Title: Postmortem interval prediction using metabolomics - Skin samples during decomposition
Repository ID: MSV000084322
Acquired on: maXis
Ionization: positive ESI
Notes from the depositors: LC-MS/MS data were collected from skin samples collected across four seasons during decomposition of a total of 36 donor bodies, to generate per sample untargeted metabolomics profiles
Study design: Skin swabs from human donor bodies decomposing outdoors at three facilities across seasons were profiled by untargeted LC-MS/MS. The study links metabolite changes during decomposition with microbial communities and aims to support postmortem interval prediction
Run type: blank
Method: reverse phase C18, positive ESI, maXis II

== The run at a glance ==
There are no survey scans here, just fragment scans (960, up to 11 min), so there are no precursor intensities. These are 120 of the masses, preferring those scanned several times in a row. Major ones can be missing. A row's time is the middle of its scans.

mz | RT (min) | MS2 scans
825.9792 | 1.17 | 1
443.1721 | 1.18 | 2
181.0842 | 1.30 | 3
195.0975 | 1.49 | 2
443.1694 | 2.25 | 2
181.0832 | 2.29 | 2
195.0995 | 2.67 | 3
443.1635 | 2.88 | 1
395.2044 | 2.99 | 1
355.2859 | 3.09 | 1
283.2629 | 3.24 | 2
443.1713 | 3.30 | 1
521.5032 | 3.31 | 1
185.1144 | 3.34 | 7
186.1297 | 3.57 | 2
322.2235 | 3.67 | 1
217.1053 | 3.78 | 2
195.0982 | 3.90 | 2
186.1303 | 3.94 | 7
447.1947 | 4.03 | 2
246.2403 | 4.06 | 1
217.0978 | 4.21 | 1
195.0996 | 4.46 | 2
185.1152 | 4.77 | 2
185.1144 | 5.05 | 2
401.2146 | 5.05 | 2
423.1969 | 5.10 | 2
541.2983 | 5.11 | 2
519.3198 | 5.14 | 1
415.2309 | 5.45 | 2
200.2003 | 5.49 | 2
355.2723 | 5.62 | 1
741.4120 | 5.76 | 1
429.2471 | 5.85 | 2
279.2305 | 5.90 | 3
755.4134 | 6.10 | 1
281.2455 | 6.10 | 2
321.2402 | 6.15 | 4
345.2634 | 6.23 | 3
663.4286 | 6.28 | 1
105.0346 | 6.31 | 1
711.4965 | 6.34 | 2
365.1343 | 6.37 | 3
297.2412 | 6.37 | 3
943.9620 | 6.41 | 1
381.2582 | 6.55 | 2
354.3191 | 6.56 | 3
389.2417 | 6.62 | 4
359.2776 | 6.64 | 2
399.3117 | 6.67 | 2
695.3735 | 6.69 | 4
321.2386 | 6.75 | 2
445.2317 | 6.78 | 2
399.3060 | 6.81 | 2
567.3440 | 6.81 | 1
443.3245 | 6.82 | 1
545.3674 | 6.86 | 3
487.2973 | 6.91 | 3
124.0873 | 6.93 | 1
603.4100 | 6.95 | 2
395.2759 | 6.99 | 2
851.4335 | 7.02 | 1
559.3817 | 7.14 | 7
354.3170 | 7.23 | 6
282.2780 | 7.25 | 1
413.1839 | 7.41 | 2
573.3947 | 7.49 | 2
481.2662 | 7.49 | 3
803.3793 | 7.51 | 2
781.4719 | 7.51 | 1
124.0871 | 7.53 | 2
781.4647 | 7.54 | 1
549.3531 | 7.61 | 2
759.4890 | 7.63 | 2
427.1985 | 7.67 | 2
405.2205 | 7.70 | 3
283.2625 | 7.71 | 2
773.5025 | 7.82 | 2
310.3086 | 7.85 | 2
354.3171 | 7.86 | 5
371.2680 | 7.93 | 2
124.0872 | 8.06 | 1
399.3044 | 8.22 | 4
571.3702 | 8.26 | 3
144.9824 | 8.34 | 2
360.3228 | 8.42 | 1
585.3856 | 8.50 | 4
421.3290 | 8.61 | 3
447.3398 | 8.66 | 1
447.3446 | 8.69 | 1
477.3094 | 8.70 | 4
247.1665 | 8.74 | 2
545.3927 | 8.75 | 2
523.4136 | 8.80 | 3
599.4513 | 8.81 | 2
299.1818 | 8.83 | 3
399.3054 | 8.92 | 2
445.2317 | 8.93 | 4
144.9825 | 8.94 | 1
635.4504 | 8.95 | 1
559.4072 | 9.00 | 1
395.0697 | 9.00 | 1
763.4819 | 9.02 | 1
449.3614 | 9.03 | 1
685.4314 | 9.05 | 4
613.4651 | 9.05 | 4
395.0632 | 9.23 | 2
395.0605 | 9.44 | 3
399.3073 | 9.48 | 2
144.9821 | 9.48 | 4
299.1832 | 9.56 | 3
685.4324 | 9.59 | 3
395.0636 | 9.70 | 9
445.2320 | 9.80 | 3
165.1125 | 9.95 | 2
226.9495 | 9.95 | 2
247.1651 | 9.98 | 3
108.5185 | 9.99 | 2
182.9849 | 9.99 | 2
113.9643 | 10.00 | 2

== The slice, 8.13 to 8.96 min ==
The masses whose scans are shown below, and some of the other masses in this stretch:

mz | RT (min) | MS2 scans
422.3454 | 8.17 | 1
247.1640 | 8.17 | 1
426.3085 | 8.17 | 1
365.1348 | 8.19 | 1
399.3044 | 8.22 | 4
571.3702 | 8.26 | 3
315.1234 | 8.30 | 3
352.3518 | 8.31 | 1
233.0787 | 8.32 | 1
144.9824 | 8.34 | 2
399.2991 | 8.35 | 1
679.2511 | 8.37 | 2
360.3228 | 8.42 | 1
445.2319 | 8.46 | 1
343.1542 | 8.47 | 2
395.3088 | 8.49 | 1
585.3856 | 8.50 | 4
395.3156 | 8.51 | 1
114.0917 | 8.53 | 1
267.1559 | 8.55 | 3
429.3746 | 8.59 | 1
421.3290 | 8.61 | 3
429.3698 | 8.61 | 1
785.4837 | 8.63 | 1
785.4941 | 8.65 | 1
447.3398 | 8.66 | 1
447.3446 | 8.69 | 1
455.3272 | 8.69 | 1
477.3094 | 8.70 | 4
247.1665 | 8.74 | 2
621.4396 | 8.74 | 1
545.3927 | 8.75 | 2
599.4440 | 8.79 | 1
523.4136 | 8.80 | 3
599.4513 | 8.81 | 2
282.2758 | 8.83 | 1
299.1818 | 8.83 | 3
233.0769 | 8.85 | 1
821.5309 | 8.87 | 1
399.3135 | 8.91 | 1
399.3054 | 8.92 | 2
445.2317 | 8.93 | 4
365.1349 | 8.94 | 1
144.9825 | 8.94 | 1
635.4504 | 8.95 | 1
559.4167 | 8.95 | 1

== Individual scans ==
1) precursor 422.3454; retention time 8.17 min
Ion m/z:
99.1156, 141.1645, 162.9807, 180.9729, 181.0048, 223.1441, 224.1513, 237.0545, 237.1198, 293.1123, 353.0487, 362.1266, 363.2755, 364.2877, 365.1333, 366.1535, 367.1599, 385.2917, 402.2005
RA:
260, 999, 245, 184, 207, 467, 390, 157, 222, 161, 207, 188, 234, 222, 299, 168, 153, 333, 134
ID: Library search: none. Tentative formulas, best first: C22H48NO6+, score 0.11. Mass differences fit C3H9N to 363.2755. Small ions: 141.1645 C10H21+, 99.1156 C7H15+.

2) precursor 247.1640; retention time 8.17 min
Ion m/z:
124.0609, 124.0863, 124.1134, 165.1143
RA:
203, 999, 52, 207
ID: The ion is C12H19N6+. A better scan would help confirm this. (p = 0.90).
Peaks: 124.0863 C6H10N3+; 124.1134 C8H14N+; 165.1143 C8H13N4+ loss of C4H6N2

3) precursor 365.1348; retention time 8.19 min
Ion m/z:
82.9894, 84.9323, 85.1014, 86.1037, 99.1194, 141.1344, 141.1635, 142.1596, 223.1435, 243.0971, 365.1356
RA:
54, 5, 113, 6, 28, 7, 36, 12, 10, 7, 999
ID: [M+Na]+ of C20H22O5; best candidate, uncertain: Di(propylene glycol) dibenzoate, CC(COCC(C)OC(=O)c1ccccc1)OC(=O)c1ccccc1. This ion alone may not settle the call. (p = 0.56).
Peaks: 85.1014 C6H13+; 243.0971 C13H16NaO3+; 365.1356 C20H22NaO5+ (precursor)

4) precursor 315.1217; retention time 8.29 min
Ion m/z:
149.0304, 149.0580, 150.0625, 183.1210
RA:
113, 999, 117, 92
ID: [M+H]+ of C18H18O5, probably Diethylene glycol dibenzoate, O=C(OCCOCCOC(=O)c1ccccc1)c1ccccc1. A better scan would help confirm this. (p = 0.71).
Chance of each structure for C18H18O5 [M+H]+: Diethylene glycol dibenzoate, O=C(OCCOCCOC(=O)c1ccccc1)c1ccccc1, p=71%; other, p=29%
Peaks: 149.0580 C9H9O2+ (piece *CCOC(=O)c1ccccc1)

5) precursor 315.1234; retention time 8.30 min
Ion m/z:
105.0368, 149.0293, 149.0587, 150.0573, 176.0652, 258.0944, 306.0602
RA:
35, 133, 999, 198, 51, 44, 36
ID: [M+H]+ of C18H18O5; best candidate, uncertain: Diethylene glycol dibenzoate, O=C(OCCOCCOC(=O)c1ccccc1)c1ccccc1. (p = 0.51).
Chance of each structure for C18H18O5 [M+H]+: Diethylene glycol dibenzoate, O=C(OCCOCCOC(=O)c1ccccc1)c1ccccc1, p=51%; other, p=49%
Peaks: 149.0587 C9H9O2+

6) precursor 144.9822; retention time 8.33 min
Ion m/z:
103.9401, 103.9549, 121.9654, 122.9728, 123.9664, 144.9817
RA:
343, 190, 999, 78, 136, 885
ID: Best ion formula, uncertain: C5H2N2NaS+. A better scan would help confirm this. Some main peaks are unassigned, so the spectrum may be mixed.

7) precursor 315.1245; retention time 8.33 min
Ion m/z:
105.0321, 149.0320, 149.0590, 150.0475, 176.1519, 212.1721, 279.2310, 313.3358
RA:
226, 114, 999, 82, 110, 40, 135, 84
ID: Likely Diethylene glycol dibenzoate, O=C(OCCOCCOC(=O)c1ccccc1)c1ccccc1 or a close isomer (C18H18O5, [M+H]+). (p = 0.87). Likely class: Benzene and substituted derivatives.
Chance of each structure for C18H18O5 [M+H]+: Diethylene glycol dibenzoate, O=C(OCCOCCOC(=O)c1ccccc1)c1ccccc1, p=43%; other, p=57%
Peaks: 105.0321 C7H5O+; 149.0590 C9H9O2+

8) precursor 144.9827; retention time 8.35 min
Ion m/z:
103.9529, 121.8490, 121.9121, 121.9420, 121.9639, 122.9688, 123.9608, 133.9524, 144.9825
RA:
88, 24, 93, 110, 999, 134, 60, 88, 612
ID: Best ion formula, uncertain: C5H2N2NaS+. A better scan would help confirm this. Some main peaks are unassigned, so the spectrum may be mixed.

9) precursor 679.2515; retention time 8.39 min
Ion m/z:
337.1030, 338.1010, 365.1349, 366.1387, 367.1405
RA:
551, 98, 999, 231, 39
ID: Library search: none. Tentative formulas, best first: C33H43O15+, score 0.10.

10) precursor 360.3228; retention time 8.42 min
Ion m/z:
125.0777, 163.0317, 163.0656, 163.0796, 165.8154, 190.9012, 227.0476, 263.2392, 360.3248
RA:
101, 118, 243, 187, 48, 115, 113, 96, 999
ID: Best ion formula, uncertain: C22H43NNaO+. This ion alone may not settle the call.

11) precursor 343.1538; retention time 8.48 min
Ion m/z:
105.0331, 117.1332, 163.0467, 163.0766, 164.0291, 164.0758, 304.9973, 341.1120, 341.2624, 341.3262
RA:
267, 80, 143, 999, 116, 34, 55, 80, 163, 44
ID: [M+H]+ of C20H22O5; best candidate, uncertain: Di(propylene glycol) dibenzoate, CC(COCC(C)OC(=O)c1ccccc1)OC(=O)c1ccccc1. (p = 0.57). Likely class: Benzene and substituted derivatives. A better scan would help confirm this.
Chance of each structure for C20H22O5 [M+H]+: Di(propylene glycol) dibenzoate, CC(COCC(C)OC(=O)c1ccccc1)OC(=O)c1ccccc1, p=57%; 2-(2-benzoyloxypropoxy)propyl benzoate, CC(COC(=O)c1ccccc1)OCC(C)OC(=O)c1ccccc1, p=10%; 3-(3-benzoyloxypropoxy)propyl benzoate, O=C(OCCCOCCCOC(=O)c1ccccc1)c1ccccc1, p=9%; 2-(1-benzoyloxypropan-2-yloxy)propyl benzoate, CC(COC(=O)c1ccccc1)OC(C)COC(=O)c1ccccc1, p=8%; other, p=16%
Peaks: 105.0331 C7H5O+; 163.0766 C10H11O2+

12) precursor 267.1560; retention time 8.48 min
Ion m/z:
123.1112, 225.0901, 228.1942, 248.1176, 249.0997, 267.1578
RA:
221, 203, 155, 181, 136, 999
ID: The ion is C15H23O4+. A better scan would help confirm this.

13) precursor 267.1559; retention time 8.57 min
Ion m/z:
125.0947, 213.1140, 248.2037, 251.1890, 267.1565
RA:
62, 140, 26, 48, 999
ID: Best ion formula, uncertain: C15H23O4+. A better scan would help confirm this. (p = 0.64).
Chance of each structure for C15H22O4 [M+H]+: CC1=COC2OC3(C)CCC4C(C)CCC1C24OO3, p=26%; other, p=74%
Peaks: 125.0947 C8H13O+; 213.1140 C11H17O4+ loss of C4H6; 267.1565 C15H23O4+ (precursor)

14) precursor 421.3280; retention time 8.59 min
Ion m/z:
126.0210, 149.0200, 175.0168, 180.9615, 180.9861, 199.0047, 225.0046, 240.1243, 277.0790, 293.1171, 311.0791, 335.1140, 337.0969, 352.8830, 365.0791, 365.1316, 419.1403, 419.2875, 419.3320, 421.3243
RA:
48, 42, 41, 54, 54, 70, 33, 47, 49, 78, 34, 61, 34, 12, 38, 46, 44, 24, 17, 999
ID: Best ion formula, uncertain: C24H46NaO4+. This ion alone may not settle the call.

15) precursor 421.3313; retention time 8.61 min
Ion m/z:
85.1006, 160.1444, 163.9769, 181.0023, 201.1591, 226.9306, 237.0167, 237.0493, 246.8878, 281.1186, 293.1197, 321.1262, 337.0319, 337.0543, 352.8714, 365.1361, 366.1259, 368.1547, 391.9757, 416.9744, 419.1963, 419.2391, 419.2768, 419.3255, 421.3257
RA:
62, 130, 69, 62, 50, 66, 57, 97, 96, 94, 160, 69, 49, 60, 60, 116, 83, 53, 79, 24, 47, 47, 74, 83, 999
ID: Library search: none. Formula: undetermined. Small ions: 160.1444 C7H18N3O+, 85.1006 C6H13+.

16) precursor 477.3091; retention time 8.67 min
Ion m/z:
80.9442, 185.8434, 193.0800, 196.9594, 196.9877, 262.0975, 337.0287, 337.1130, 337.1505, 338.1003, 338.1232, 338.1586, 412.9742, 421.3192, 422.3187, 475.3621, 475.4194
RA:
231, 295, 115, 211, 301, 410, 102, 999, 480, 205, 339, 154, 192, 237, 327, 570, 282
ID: Best ion formula, uncertain: C26H47NaO4P+. This ion alone may not settle the call.

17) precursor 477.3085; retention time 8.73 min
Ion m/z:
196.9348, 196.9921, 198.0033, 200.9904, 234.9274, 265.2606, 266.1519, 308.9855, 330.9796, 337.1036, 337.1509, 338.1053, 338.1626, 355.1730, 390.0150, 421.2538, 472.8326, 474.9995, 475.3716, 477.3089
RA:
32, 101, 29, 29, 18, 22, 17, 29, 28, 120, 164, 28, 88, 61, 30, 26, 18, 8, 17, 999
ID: Best ion formula, uncertain: C26H47NaO4P+. This ion alone may not settle the call.

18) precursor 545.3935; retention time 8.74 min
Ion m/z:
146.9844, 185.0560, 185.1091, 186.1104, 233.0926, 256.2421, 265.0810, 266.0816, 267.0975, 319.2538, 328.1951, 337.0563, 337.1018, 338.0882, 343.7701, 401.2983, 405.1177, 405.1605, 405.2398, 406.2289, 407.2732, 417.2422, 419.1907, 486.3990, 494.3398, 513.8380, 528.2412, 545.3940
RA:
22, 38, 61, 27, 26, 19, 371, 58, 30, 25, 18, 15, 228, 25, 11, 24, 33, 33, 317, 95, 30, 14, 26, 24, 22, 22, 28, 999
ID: Best ion formula, uncertain: C32H58KO4+. This ion alone may not settle the call. (p = 0.56).
Peaks: 146.9844 C6H4KO2+; 185.0560 C7H14KO3+; 233.0926 C12H18KO2+; 265.0810 C12H18KO4+; 267.0975 C12H20KO4+; 405.2398 C22H38KO4+; 545.3940 C32H58KO4+ (precursor)

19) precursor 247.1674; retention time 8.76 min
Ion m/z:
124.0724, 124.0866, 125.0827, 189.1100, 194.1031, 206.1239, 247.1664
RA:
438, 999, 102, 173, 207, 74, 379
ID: Best ion formula, uncertain: C12H19N6+. A better scan would help confirm this. (p = 0.88).
Peaks: 124.0866 C6H10N3+; 125.0827 C5H9N4+; 247.1664 C12H19N6+ (precursor)

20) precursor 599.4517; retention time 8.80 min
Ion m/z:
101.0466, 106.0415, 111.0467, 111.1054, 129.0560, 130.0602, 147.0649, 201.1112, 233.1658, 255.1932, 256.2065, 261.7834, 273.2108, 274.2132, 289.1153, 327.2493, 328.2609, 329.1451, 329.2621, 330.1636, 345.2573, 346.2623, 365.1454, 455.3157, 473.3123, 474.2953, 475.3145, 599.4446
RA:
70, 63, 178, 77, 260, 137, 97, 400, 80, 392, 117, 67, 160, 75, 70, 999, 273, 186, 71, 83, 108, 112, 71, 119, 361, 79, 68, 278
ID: The ion is C34H63O8+. A better scan would help confirm this. Some main peaks are unassigned, so the spectrum may be mixed.

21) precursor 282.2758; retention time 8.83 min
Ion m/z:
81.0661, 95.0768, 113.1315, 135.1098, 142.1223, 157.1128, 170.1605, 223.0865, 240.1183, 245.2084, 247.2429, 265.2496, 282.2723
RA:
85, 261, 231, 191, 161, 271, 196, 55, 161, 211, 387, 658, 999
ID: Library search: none. Formula: undetermined. Mass differences fit NH3 to 265.2496. Small ions: 113.1315 C8H17+.

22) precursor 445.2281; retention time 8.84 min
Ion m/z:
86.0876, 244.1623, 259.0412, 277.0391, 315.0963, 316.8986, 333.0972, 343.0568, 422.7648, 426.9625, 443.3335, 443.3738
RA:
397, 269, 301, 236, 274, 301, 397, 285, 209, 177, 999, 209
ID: Best ion formula, uncertain: C20H39NaO7P+. This ion alone may not settle the call. Some main peaks are unassigned, so the spectrum may be mixed.

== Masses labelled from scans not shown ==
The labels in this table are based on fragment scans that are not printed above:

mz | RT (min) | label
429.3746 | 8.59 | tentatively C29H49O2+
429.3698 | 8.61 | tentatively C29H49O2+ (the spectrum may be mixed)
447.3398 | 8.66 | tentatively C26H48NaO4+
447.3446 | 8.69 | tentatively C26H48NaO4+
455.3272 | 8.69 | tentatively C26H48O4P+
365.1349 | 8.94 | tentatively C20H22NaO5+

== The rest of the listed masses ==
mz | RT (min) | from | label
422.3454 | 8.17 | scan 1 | unassigned
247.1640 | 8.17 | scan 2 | probably C12H19N6+
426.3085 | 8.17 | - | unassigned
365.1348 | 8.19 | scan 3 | tentatively Di(propylene glycol) dibenzoate, C20H22O5 [M+Na]+, usually a lab contaminant
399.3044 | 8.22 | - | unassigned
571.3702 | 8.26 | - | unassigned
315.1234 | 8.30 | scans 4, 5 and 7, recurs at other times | likely Diethylene glycol dibenzoate, C18H18O5 [M+H]+, usually a lab contaminant (perhaps background, or a peak's tail)
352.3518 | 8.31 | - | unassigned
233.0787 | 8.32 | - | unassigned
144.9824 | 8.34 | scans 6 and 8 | tentatively C5H2N2NaS+ (the spectrum may be mixed)
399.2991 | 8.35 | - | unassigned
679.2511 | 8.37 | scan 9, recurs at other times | unassigned (perhaps background, or a peak's tail)
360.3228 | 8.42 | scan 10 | tentatively C22H43NNaO+
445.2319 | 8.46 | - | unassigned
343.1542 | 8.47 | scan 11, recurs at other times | tentatively Di(propylene glycol) dibenzoate, C20H22O5 [M+H]+, usually a lab contaminant (perhaps background, or a peak's tail)
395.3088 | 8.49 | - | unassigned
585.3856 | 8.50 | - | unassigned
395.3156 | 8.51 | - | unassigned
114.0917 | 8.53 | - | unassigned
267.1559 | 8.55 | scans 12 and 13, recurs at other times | probably C15H23O4+ (perhaps background, or a peak's tail)
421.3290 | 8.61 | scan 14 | tentatively C24H46NaO4+
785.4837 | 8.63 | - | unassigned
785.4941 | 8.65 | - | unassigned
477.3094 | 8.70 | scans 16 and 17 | tentatively C26H47NaO4P+
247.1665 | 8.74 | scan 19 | tentatively C12H19N6+
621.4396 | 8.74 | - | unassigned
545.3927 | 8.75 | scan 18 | tentatively C32H58KO4+
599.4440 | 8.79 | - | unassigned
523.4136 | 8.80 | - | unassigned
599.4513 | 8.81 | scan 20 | probably C34H63O8+ (the spectrum may be mixed)
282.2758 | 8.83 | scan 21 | unassigned
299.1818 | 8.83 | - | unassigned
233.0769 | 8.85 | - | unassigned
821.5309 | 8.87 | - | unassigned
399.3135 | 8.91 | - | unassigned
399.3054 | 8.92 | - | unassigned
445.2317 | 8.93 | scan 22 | tentatively C20H39NaO7P+ (the spectrum may be mixed)
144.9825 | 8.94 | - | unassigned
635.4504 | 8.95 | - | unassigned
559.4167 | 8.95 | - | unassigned